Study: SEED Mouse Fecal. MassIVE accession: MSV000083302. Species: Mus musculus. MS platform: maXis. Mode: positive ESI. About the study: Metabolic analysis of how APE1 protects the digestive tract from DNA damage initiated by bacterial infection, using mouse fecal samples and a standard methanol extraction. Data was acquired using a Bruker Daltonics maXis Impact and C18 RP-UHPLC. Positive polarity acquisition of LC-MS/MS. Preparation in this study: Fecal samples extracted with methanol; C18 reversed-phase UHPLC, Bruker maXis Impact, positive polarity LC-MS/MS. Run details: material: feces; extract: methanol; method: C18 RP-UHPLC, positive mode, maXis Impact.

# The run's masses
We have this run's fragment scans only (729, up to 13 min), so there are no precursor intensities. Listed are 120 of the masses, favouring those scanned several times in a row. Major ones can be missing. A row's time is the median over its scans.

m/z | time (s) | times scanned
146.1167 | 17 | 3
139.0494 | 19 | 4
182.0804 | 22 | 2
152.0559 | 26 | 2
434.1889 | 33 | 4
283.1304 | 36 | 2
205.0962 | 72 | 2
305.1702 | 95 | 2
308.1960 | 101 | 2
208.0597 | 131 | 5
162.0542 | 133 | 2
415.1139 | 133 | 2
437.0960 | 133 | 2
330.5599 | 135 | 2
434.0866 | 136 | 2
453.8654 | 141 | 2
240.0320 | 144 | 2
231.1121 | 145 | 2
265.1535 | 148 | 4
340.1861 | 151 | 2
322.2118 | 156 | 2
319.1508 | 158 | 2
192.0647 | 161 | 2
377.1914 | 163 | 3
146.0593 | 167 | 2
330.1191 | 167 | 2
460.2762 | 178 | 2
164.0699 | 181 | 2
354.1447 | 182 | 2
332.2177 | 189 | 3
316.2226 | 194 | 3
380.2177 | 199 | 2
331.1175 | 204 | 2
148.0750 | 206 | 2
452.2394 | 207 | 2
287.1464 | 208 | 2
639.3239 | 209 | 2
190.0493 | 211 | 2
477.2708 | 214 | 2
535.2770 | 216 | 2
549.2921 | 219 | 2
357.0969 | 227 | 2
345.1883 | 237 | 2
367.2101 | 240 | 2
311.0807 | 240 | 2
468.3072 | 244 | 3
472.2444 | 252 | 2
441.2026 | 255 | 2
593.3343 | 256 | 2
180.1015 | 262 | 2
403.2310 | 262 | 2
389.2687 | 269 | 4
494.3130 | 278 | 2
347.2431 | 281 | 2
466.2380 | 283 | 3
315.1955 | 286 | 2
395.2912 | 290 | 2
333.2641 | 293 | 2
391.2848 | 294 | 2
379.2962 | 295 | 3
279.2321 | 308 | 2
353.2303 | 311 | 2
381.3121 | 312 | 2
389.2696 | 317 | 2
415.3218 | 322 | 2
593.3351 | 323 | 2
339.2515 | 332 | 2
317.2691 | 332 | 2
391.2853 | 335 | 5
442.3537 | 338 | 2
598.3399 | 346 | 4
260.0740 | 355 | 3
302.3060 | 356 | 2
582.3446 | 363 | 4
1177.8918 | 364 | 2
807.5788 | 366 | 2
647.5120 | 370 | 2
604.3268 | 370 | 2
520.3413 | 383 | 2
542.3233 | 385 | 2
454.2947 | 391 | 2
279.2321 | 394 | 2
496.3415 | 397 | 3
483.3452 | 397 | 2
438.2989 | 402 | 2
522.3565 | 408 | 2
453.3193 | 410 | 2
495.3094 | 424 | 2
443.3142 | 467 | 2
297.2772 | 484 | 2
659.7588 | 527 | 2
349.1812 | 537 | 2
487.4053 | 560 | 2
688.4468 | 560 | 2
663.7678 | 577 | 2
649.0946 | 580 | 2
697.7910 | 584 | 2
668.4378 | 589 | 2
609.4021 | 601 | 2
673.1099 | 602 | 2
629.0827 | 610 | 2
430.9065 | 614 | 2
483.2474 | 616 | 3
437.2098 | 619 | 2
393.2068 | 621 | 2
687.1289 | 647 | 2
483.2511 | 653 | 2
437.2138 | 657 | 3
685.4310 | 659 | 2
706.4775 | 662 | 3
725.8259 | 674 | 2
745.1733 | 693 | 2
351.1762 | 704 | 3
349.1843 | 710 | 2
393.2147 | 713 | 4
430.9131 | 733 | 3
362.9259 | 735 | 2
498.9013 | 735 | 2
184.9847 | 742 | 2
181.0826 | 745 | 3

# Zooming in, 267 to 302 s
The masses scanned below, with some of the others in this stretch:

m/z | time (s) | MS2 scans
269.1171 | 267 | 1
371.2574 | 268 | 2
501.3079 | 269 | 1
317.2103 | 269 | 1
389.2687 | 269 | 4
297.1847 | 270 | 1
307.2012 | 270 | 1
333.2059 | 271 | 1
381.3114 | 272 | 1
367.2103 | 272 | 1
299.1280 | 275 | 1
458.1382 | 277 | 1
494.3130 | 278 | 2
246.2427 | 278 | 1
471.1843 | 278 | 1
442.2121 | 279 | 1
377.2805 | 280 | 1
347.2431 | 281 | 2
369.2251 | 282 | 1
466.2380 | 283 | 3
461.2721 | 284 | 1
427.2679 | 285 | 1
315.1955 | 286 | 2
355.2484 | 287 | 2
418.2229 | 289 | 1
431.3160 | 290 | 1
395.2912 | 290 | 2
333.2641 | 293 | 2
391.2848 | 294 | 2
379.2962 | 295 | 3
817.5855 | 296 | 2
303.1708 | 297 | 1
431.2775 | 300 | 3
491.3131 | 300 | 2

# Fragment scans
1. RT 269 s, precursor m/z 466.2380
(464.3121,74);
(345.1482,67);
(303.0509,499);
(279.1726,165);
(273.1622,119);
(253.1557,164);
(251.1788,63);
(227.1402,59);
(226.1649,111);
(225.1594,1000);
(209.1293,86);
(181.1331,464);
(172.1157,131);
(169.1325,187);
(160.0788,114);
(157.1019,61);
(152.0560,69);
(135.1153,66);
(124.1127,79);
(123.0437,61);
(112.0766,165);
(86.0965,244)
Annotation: Likely formula C23H35N3O5S ([M+H]+, ion C23H36N3O5S+).
Fragment ions:
- 86.0965: C5H12N+
- 112.0766: C6H10NO+
- 123.0437: C7H7O2+
- 124.1127: C8H14N+
- 135.1153: C10H15+
- 152.0560: C4H10NO5+
- 157.1019: C12H13+
- 160.0788: C7H14NOS+
- 169.1325: C9H17N2O+
- 172.1157: C9H18NS+
- 181.1331: C10H17N2O+
- 225.1594: C12H21N2O2+

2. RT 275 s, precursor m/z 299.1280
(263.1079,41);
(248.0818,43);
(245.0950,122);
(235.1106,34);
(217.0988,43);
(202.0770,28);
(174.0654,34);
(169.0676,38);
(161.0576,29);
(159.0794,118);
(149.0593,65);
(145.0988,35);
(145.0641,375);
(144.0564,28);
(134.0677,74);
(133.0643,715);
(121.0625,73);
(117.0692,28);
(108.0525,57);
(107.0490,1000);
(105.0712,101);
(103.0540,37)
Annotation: [M+H]+ of C18H18O4. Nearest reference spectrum Enterolactone, O=C1OCC(Cc2cccc(O)c2)C1Cc1cccc(O)c1; the fit is partial, so an isomer is as likely. Belongs to Lignans, neolignans and related compounds > Furanoid lignans.
Fragment ions:
- 105.0712: C8H9+
- 107.0490: C7H7O+
- 133.0643: C9H9O+
- 145.0641: C10H9O+
- 149.0593: C9H9O2+
- 159.0794: C11H11O+
- 161.0576: C10H9O2+
- 217.0988: C17H13+
- 235.1106: C17H15O+ (CH2O2 + H2O lost)
- 245.0950: C18H13O+ (3 H2O lost)
- 263.1079: C18H15O2+ (2 H2O lost)

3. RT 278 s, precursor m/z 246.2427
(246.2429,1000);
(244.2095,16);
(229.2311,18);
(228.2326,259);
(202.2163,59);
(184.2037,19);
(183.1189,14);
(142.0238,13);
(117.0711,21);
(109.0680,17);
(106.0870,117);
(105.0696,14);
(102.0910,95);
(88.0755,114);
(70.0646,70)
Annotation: Composition C14H32NO2+; not identified further.
Fragment ions:
- 184.2037: C12H26N+ (C2H6O2 lost)
- 202.2163: C12H28NO+ (C2H4O lost)
- 228.2326: C14H30NO+ (H2O lost)
- 246.2429: C14H32NO2+ (precursor)

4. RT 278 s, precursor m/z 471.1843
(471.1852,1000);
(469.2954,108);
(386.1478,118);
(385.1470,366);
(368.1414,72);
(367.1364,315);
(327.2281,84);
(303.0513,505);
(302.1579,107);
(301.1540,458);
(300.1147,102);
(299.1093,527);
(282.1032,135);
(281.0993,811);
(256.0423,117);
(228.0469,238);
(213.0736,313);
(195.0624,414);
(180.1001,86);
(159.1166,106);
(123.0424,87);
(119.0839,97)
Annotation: Likely CC(O)CC(=O)OC(C)CC(=O)OC(C)CC(=O)OC(C)CC(=O)OC(C)CC(=O)O (C20H32O11, [M+Na]+). Likely class: Carboxylic acids and derivatives. A better scan would help confirm this.
Chance of each structure for C20H32O11 [M+Na]+:
- CC(O)CC(=O)OC(C)CC(=O)OC(C)CC(=O)OC(C)CC(=O)OC(C)CC(=O)O: 0.73
- something else: 0.27
Fragment ions:
- 159.1166: C12H15+
- 195.0624: C8H12NaO4+
- 471.1852: C20H32NaO11+ (precursor)

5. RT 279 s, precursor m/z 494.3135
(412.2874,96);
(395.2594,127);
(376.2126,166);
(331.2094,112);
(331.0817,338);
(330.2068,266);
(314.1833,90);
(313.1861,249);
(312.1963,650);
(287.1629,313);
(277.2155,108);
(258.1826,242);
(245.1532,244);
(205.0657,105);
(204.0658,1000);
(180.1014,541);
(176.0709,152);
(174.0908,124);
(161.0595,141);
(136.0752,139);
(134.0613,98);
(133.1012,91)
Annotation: Likely formula C27H43NO7 ([M+H]+, ion C27H44NO7+). A better scan would help confirm this.
Fragment ions:
- 133.1012: C10H13+
- 134.0613: C8H8NO+
- 136.0752: C8H10NO+
- 161.0595: C10H9O2+
- 174.0908: C11H12NO+
- 176.0709: C10H10NO2+
- 180.1014: C10H14NO2+
- 204.0658: C11H10NO3+
- 205.0657: C15H9O+
- 245.1532: C16H21O2+
- 258.1826: C17H24NO+
- 277.2155: C18H29O2+
- 287.1629: C18H23O3+
- 330.2068: C20H28NO3+
- 376.2126: C21H30NO5+
- 395.2594: C26H35O3+
- 412.2874: C26H38NO3+

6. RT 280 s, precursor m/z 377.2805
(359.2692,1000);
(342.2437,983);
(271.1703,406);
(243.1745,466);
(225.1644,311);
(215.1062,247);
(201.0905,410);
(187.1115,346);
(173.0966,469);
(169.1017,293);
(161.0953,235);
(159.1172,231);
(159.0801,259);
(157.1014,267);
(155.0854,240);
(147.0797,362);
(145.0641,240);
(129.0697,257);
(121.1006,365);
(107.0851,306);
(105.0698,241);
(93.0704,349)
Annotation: Likely formula C22H36N2O3 ([M+H]+, ion C22H37N2O3+).
Fragment ions:
- 93.0704: C7H9+
- 105.0698: C8H9+
- 107.0851: C8H11+
- 121.1006: C9H13+
- 129.0697: C10H9+
- 145.0641: C10H9O+
- 147.0797: C10H11O+
- 155.0854: C12H11+
- 157.1014: C12H13+
- 159.0801: C11H11O+
- 159.1172: C12H15+
- 161.0953: C11H13O+
- 169.1017: C13H13+
- 173.0966: C12H13O+
- 187.1115: C13H15O+
- 201.0905: C13H13O2+
- 243.1745: C17H23O+
- 342.2437: C22H32NO2+ (H2O + NH3 lost)
- 359.2692: C22H35N2O2+ (H2O lost)

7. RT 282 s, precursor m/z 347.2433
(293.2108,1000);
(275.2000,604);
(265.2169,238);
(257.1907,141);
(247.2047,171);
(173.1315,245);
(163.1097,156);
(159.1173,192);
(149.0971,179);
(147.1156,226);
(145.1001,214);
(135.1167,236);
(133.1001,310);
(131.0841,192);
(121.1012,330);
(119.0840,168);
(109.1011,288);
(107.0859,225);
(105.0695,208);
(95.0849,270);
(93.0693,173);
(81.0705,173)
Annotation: Likely formula C18H34O6 ([M+H]+, ion C18H35O6+). Likely class: Fatty Acyls.
Fragment ions:
- 81.0705: C6H9+
- 93.0693: C7H9+
- 95.0849: C7H11+
- 105.0695: C8H9+
- 107.0859: C8H11+
- 109.1011: C8H13+
- 119.0840: C9H11+
- 121.1012: C9H13+
- 131.0841: C10H11+
- 133.1001: C10H13+
- 135.1167: C10H15+
- 145.1001: C11H13+
- 147.1156: C11H15+
- 149.0971: C10H13O+
- 159.1173: C12H15+
- 163.1097: C11H15O+
- 173.1315: C13H17+
- 247.2047: C17H27O+
- 257.1907: C18H25O+
- 265.2169: C17H29O2+
- 275.2000: C18H27O2+
- 293.2108: C18H29O3+ (3 H2O lost)

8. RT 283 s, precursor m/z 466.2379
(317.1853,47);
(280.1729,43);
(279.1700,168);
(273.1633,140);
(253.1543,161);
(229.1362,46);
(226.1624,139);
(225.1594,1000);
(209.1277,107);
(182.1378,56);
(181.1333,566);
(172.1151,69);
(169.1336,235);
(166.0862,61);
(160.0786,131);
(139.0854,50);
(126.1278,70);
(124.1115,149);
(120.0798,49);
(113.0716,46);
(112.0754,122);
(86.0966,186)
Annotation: Likely formula C23H35N3O5S ([M+H]+, ion C23H36N3O5S+).
Fragment ions:
- 86.0966: C5H12N+
- 112.0754: C6H10NO+
- 113.0716: C5H9N2O+
- 120.0798: C8H10N+
- 124.1115: C8H14N+
- 126.1278: C8H16N+
- 139.0854: C7H11N2O+
- 160.0786: C7H14NOS+
- 166.0862: C9H12NO2+
- 169.1336: C9H17N2O+
- 172.1151: C9H18NS+
- 181.1333: C10H17N2O+
- 209.1277: C11H17N2O2+
- 225.1594: C12H21N2O2+
- 229.1362: C11H21N2OS+
- 253.1543: C13H21N2O3+

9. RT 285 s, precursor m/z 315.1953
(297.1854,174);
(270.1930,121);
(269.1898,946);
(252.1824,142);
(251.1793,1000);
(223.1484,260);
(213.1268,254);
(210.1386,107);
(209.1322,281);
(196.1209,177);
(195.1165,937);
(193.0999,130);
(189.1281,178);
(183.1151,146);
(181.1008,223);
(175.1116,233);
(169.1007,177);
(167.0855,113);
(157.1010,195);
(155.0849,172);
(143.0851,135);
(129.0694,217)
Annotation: Likely formula C20H26O3 ([M+H]+, ion C20H27O3+). Likely class: Prenol lipids.
Fragment ions:
- 129.0694: C10H9+
- 143.0851: C11H11+
- 155.0849: C12H11+
- 157.1010: C12H13+
- 167.0855: C13H11+
- 169.1007: C13H13+
- 175.1116: C12H15O+
- 181.1008: C14H13+
- 183.1151: C14H15+
- 189.1281: C13H17O+
- 195.1165: C15H15+
- 209.1322: C16H17+
- 213.1268: C15H17O+
- 223.1484: C17H19+ (C3H8O3 lost)
- 251.1793: C19H23+ (CH2O2 + H2O lost)
- 269.1898: C19H25O+ (CH2O2 lost)
- 297.1854: C20H25O2+ (H2O lost)

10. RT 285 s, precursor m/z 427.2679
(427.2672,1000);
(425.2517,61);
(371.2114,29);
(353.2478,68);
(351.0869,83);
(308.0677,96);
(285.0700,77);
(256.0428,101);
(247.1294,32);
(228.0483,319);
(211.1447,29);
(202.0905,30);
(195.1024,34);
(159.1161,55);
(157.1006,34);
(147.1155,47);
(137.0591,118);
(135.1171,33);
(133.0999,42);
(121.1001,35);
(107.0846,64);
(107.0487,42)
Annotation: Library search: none. No formula scored well. By mass alone: 135.1171 C10H15+.

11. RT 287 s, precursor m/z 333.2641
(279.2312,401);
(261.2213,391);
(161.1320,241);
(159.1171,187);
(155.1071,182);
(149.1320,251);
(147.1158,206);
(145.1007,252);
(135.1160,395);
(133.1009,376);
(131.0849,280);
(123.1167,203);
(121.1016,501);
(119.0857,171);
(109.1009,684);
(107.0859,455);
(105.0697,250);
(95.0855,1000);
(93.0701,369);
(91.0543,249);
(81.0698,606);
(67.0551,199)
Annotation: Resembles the [M+H]+ spectrum of 13,14-dihydro Prostaglandin F1-alpha (CCCCCC(O)CCC1C(O)CC(O)C1CCCCCCC(=O)O, m/z 359.2792); the precursor differs by -C2H2. Likely C18H36O5, observed as [M+H]+. The formula is firmer than the structure.
Fragment ions:
- 67.0551: C5H7+
- 81.0698: C6H9+
- 91.0543: C7H7+
- 93.0701: C7H9+
- 95.0855: C7H11+
- 105.0697: C8H9+
- 107.0859: C8H11+
- 109.1009: C8H13+
- 119.0857: C9H11+
- 121.1016: C9H13+
- 123.1167: C9H15+
- 131.0849: C10H11+
- 133.1009: C10H13+
- 135.1160: C10H15+
- 145.1007: C11H13+
- 147.1158: C11H15+
- 149.1320: C11H17+
- 159.1171: C12H15+
- 161.1320: C12H17+
- 261.2213: C18H29O+
- 279.2312: C18H31O2+ (3 H2O lost)

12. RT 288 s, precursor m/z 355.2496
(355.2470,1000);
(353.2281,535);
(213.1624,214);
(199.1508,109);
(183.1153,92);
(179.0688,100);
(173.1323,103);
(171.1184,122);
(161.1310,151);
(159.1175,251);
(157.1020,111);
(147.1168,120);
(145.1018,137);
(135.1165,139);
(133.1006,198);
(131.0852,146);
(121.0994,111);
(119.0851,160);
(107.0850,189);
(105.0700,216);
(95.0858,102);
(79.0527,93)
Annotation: Composition C20H35O5+; not identified further. A better scan would help confirm this.
Fragment ions:
- 79.0527: C6H7+
- 95.0858: C7H11+
- 105.0700: C8H9+
- 107.0850: C8H11+
- 119.0851: C9H11+
- 121.0994: C9H13+
- 131.0852: C10H11+
- 133.1006: C10H13+
- 135.1165: C10H15+
- 145.1018: C11H13+
- 147.1168: C11H15+
- 157.1020: C12H13+
- 159.1175: C12H15+
- 161.1310: C12H17+
- 173.1323: C13H17+
- 179.0688: C10H11O3+
- 183.1153: C14H15+
- 355.2470: C20H35O5+ (precursor)

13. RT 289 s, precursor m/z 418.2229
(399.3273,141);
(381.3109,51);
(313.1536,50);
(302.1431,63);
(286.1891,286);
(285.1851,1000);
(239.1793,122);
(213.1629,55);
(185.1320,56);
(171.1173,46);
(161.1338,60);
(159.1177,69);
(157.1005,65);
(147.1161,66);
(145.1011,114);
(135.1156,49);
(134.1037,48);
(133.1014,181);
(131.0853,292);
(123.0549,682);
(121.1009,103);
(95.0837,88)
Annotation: Best ion formula, uncertain: C23H32NO6+. A better scan would help confirm this.
Fragment ions:
- 95.0837: C7H11+
- 121.1009: C9H13+
- 131.0853: C10H11+
- 133.1014: C10H13+
- 135.1156: C10H15+
- 145.1011: C11H13+
- 147.1161: C11H15+
- 157.1005: C12H13+
- 159.1177: C12H15+
- 161.1338: C12H17+
- 171.1173: C13H15+
- 185.1320: C14H17+
- 213.1629: C16H21+
- 239.1793: C18H23+
- 285.1851: C19H25O2+

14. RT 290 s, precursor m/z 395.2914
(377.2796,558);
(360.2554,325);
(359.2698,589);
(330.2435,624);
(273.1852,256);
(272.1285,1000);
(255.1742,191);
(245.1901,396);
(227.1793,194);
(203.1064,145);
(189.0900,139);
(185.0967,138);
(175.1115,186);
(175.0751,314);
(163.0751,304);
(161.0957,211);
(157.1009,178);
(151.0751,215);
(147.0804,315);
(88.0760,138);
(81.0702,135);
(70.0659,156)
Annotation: Likely formula C22H38N2O4 ([M+H]+, ion C22H39N2O4+). A better scan would help confirm this.
Fragment ions:
- 70.0659: C4H8N+
- 81.0702: C6H9+
- 88.0760: C4H10NO+
- 147.0804: C10H11O+
- 151.0751: C9H11O2+
- 157.1009: C12H13+
- 161.0957: C11H13O+
- 163.0751: C10H11O2+
- 175.0751: C11H11O2+
- 175.1115: C12H15O+
- 185.0967: C13H13O+
- 189.0900: C12H13O2+
- 203.1064: C13H15O2+
- 245.1901: C17H25O+
- 330.2435: C21H32NO2+
- 359.2698: C22H35N2O2+ (2 H2O lost)
- 360.2554: C22H34NO3+ (H2O + NH3 lost)
- 377.2796: C22H37N2O3+ (H2O lost)

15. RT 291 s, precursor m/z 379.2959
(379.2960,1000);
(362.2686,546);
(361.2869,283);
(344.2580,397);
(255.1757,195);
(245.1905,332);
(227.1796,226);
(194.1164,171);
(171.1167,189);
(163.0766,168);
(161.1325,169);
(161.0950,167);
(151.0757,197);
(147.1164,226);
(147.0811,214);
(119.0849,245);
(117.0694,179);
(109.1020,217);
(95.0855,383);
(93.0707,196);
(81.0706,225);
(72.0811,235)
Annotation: Composition C22H39N2O3+; not identified further.
Fragment ions:
- 72.0811: C4H10N+
- 81.0706: C6H9+
- 93.0707: C7H9+
- 95.0855: C7H11+
- 109.1020: C8H13+
- 117.0694: C9H9+
- 119.0849: C9H11+
- 147.0811: C10H11O+
- 147.1164: C11H15+
- 151.0757: C9H11O2+
- 161.0950: C11H13O+
- 161.1325: C12H17+
- 163.0766: C10H11O2+
- 171.1167: C13H15+
- 194.1164: C11H16NO2+
- 245.1905: C17H25O+
- 344.2580: C22H34NO2+ (H2O + NH3 lost)
- 361.2869: C22H37N2O2+ (H2O lost)
- 362.2686: C22H36NO3+ (NH3 lost)
- 379.2960: C22H39N2O3+ (precursor)

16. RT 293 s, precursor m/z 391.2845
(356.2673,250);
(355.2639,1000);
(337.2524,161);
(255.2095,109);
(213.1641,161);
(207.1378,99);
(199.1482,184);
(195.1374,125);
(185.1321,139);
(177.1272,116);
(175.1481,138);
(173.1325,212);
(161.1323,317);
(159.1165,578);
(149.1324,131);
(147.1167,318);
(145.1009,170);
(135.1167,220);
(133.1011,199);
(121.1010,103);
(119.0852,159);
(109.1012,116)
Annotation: Likely formula C24H38O4 ([M+H]+, ion C24H39O4+). Likely class: Steroids and steroid derivatives.
Chance of each structure:
- CC(CCC(=O)O)C1CCC2C3CC(=O)C4CC(O)CCC4(C)C3CCC12C as [M+H]+: 0.16
- 3beta,7beta-Dihydroxychol-5-en-24-oic Acid, CC(CCC(=O)O)C1CCC2C3C(O)C=C4CC(O)CCC4(C)C3CCC12C as [M+H]+: 0.06
- Muricholic acid, CC(CCC(=O)O)C1CCC2C3C(O)C(O)C4CC(O)CCC4(C)C3CCC12C as [M+H-H2O]+: 0.04
- 12alpha-hydroxy-3-oxo-5beta-cholan-24-oate, CC(CCC(=O)O)C1CCC2C3CCC4CC(=O)CCC4(C)C3CC(O)C12C as [M+H]+: 0.04
- something else: 0.70
Fragment ions:
- 109.1012: C8H13+
- 119.0852: C9H11+
- 121.1010: C9H13+
- 133.1011: C10H13+
- 135.1167: C10H15+
- 145.1009: C11H13+
- 147.1167: C11H15+
- 149.1324: C11H17+
- 159.1165: C12H15+
- 161.1323: C12H17+
- 173.1325: C13H17+
- 175.1481: C13H19+
- 177.1272: C12H17O+
- 185.1321: C14H17+
- 195.1374: C12H19O2+
- 199.1482: C15H19+
- 207.1378: C13H19O2+
- 213.1641: C16H21+
- 255.2095: C19H27+
- 337.2524: C24H33O+ (3 H2O lost)
- 355.2639: C24H35O2+ (2 H2O lost)

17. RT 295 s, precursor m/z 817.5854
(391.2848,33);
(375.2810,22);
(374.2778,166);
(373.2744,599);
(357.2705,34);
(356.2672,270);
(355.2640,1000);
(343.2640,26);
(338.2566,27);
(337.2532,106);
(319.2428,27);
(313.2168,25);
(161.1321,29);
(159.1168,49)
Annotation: Composition C48H81O10+; not identified further. Likely class: Steroids and steroid derivatives.
Fragment ions:
- 159.1168: C12H15+
- 337.2532: C24H33O+
- 355.2640: C24H35O2+
- 373.2744: C24H37O3+

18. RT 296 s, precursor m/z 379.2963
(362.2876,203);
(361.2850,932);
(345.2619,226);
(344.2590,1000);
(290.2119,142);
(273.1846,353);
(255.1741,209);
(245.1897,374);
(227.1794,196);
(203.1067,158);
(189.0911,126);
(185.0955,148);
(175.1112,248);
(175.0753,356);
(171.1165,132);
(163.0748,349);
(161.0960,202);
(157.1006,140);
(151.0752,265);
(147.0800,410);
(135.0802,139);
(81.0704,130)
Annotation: Likely formula C22H38N2O3 ([M+H]+, ion C22H39N2O3+).
Fragment ions:
- 81.0704: C6H9+
- 135.0802: C9H11O+
- 147.0800: C10H11O+
- 151.0752: C9H11O2+
- 157.1006: C12H13+
- 161.0960: C11H13O+
- 163.0748: C10H11O2+
- 171.1165: C13H15+
- 175.0753: C11H11O2+
- 175.1112: C12H15O+
- 185.0955: C13H13O+
- 189.0911: C12H13O2+
- 203.1067: C13H15O2+
- 245.1897: C17H25O+
- 290.2119: C18H28NO2+ (C4H11NO lost)
- 344.2590: C22H34NO2+ (H2O + NH3 lost)
- 361.2850: C22H37N2O2+ (H2O lost)

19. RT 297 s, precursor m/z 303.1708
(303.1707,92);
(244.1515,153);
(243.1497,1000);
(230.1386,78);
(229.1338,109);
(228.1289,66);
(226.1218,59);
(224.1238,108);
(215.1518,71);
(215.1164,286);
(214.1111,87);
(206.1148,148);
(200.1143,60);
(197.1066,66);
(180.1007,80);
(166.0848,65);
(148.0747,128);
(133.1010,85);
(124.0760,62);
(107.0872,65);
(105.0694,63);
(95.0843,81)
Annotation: Likely formula C17H22N2O3 ([M+H]+, ion C17H23N2O3+).
Chance of each structure for C17H22N2O3 [M+H]+:
- CCC1=C(C)C(=O)NC1=Cc1[nH]c(C)c(CCC(=O)O)c1C: 0.15
- CCC1=C(CC)C(=Cc2[nH]cc(CCC(=O)O)c2C)NC1=O: 0.05
- CCC1=C(C)C(=O)NC1=Cc1cc(C)c(CCCC(=O)O)[nH]1: 0.03
- something else: 0.77
Fragment ions:
- 95.0843: C7H11+
- 105.0694: C8H9+
- 124.0760: C7H10NO+
- 133.1010: C10H13+
- 148.0747: C9H10NO+
- 166.0848: C9H12NO2+
- 180.1007: C10H14NO2+
- 197.1066: C13H13N2+
- 206.1148: C12H16NO2+ (C5H7NO lost)
- 215.1164: C13H15N2O+ (C4H8O2 lost)
- 215.1518: C14H19N2+ (C3H4O3 lost)
- 226.1218: C15H16NO+ (C2H7NO2 lost)
- 229.1338: C14H17N2O+ (C3H6O2 lost)
- 243.1497: C15H19N2O+ (C2H4O2 lost)
- 303.1707: C17H23N2O3+ (precursor)

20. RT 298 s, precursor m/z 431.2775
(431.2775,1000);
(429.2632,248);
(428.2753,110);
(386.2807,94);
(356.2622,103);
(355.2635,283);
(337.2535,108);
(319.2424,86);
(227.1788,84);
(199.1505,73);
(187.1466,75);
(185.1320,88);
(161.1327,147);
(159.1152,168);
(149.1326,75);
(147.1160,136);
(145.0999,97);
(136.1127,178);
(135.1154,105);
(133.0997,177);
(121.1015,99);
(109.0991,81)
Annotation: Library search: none. No formula scored well. By mass alone: 149.1326 C11H17+, 136.1127 C9H14N+, 121.1015 C9H13+.

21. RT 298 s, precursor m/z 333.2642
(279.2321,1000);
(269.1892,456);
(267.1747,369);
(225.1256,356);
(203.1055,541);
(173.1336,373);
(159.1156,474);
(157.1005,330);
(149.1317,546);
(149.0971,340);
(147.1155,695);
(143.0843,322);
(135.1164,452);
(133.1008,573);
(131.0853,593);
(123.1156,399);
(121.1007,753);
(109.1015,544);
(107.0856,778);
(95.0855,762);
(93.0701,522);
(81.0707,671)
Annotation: Likely formula C18H36O5 ([M+H]+, ion C18H37O5+). Likely class: Fatty Acyls. A better scan would help confirm this.
Fragment ions:
- 81.0707: C6H9+
- 93.0701: C7H9+
- 95.0855: C7H11+
- 107.0856: C8H11+
- 109.1015: C8H13+
- 121.1007: C9H13+
- 123.1156: C9H15+
- 131.0853: C10H11+
- 133.1008: C10H13+
- 135.1164: C10H15+
- 143.0843: C11H11+
- 147.1155: C11H15+
- 149.0971: C10H13O+
- 149.1317: C11H17+
- 157.1005: C12H13+
- 159.1156: C12H15+
- 173.1336: C13H17+
- 279.2321: C18H31O2+ (3 H2O lost)

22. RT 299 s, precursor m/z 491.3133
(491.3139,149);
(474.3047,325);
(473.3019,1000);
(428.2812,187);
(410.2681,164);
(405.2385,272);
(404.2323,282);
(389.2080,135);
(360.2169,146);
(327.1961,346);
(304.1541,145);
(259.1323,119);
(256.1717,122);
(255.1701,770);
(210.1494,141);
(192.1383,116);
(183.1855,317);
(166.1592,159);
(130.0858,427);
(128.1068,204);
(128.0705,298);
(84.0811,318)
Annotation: Best ion formula, uncertain: C27H43N2O6+. A better scan would help confirm this.
Fragment ions:
- 84.0811: C5H10N+
- 128.0705: C6H10NO2+
- 128.1068: C7H14NO+
- 130.0858: C6H12NO2+
- 166.1592: C11H20N+
- 183.1855: C11H23N2+
- 192.1383: C12H18NO+
- 210.1494: C12H20NO2+
- 255.1701: C13H23N2O3+
- 259.1323: C16H19O3+
- 304.1541: C17H22NO4+
- 327.1961: C21H27O3+
- 360.2169: C21H30NO4+
- 389.2080: C21H29N2O5+
- 410.2681: C26H36NO3+
- 428.2812: C26H38NO4+ (CH5NO2 lost)
- 473.3019: C27H41N2O5+ (H2O lost)
- 491.3139: C27H43N2O6+ (precursor)

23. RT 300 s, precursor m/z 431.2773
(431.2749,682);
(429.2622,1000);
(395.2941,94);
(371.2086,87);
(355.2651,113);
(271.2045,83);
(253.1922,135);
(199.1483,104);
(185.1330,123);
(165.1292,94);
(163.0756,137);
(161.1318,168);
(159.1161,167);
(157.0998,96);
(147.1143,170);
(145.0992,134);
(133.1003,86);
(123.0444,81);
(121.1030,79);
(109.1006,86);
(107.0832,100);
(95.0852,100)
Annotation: Best ion formula, uncertain: C24H40NaO5+.
Fragment ions:
- 95.0852: C7H11+
- 109.1006: C8H13+
- 123.0444: C7H7O2+
- 159.1161: C12H15+
- 161.1318: C12H17+
- 163.0756: C10H11O2+
- 185.1330: C14H17+
- 199.1483: C15H19+
- 355.2651: C24H35O2+
- 431.2749: C24H40NaO5+ (precursor)

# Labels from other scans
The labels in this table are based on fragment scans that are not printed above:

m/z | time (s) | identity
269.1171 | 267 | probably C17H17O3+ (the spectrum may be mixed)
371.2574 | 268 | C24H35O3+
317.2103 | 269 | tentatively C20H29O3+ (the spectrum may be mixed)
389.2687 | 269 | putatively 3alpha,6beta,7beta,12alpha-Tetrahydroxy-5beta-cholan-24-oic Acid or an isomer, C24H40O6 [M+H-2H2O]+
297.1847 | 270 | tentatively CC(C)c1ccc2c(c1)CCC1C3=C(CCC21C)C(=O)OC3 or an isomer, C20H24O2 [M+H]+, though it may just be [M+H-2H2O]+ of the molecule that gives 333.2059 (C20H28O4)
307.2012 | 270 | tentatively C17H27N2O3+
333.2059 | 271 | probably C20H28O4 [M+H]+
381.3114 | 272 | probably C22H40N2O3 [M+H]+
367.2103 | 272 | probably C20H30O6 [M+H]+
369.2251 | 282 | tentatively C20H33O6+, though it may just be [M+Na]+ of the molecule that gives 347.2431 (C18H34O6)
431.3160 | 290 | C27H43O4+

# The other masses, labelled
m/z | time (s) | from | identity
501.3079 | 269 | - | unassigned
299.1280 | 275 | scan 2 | tentatively Enterolactone or an isomer, C18H18O4 [M+H]+
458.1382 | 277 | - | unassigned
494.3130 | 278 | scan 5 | probably C27H43NO7 [M+H]+
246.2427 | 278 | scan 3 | C14H32NO2+
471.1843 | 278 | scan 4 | likely CC(O)CC(=O)OC(C)CC(=O)OC(C)CC(=O)OC(C)CC(=O)OC(C)CC(=O)O, C20H32O11 [M+Na]+
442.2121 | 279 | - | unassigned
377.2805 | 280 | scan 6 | probably C22H36N2O3 [M+H]+
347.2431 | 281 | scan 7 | probably C18H34O6 [M+H]+
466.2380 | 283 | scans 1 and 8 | probably C23H35N3O5S [M+H]+
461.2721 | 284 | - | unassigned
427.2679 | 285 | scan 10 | unassigned
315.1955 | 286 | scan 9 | probably C20H26O3 [M+H]+
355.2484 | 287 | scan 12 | probably C20H35O5+
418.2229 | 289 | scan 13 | tentatively C23H32NO6+
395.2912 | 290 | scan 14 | probably C22H38N2O4 [M+H]+
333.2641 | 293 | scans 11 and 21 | probably C18H36O5 [M+H]+
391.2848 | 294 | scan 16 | probably C24H38O4 [M+H]+
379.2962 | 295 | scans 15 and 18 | probably C22H38N2O3 [M+H]+
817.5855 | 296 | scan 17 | C48H81O10+
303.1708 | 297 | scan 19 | probably C17H22N2O3 [M+H]+
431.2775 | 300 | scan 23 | tentatively C24H40NaO5+
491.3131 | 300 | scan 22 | tentatively C27H43N2O6+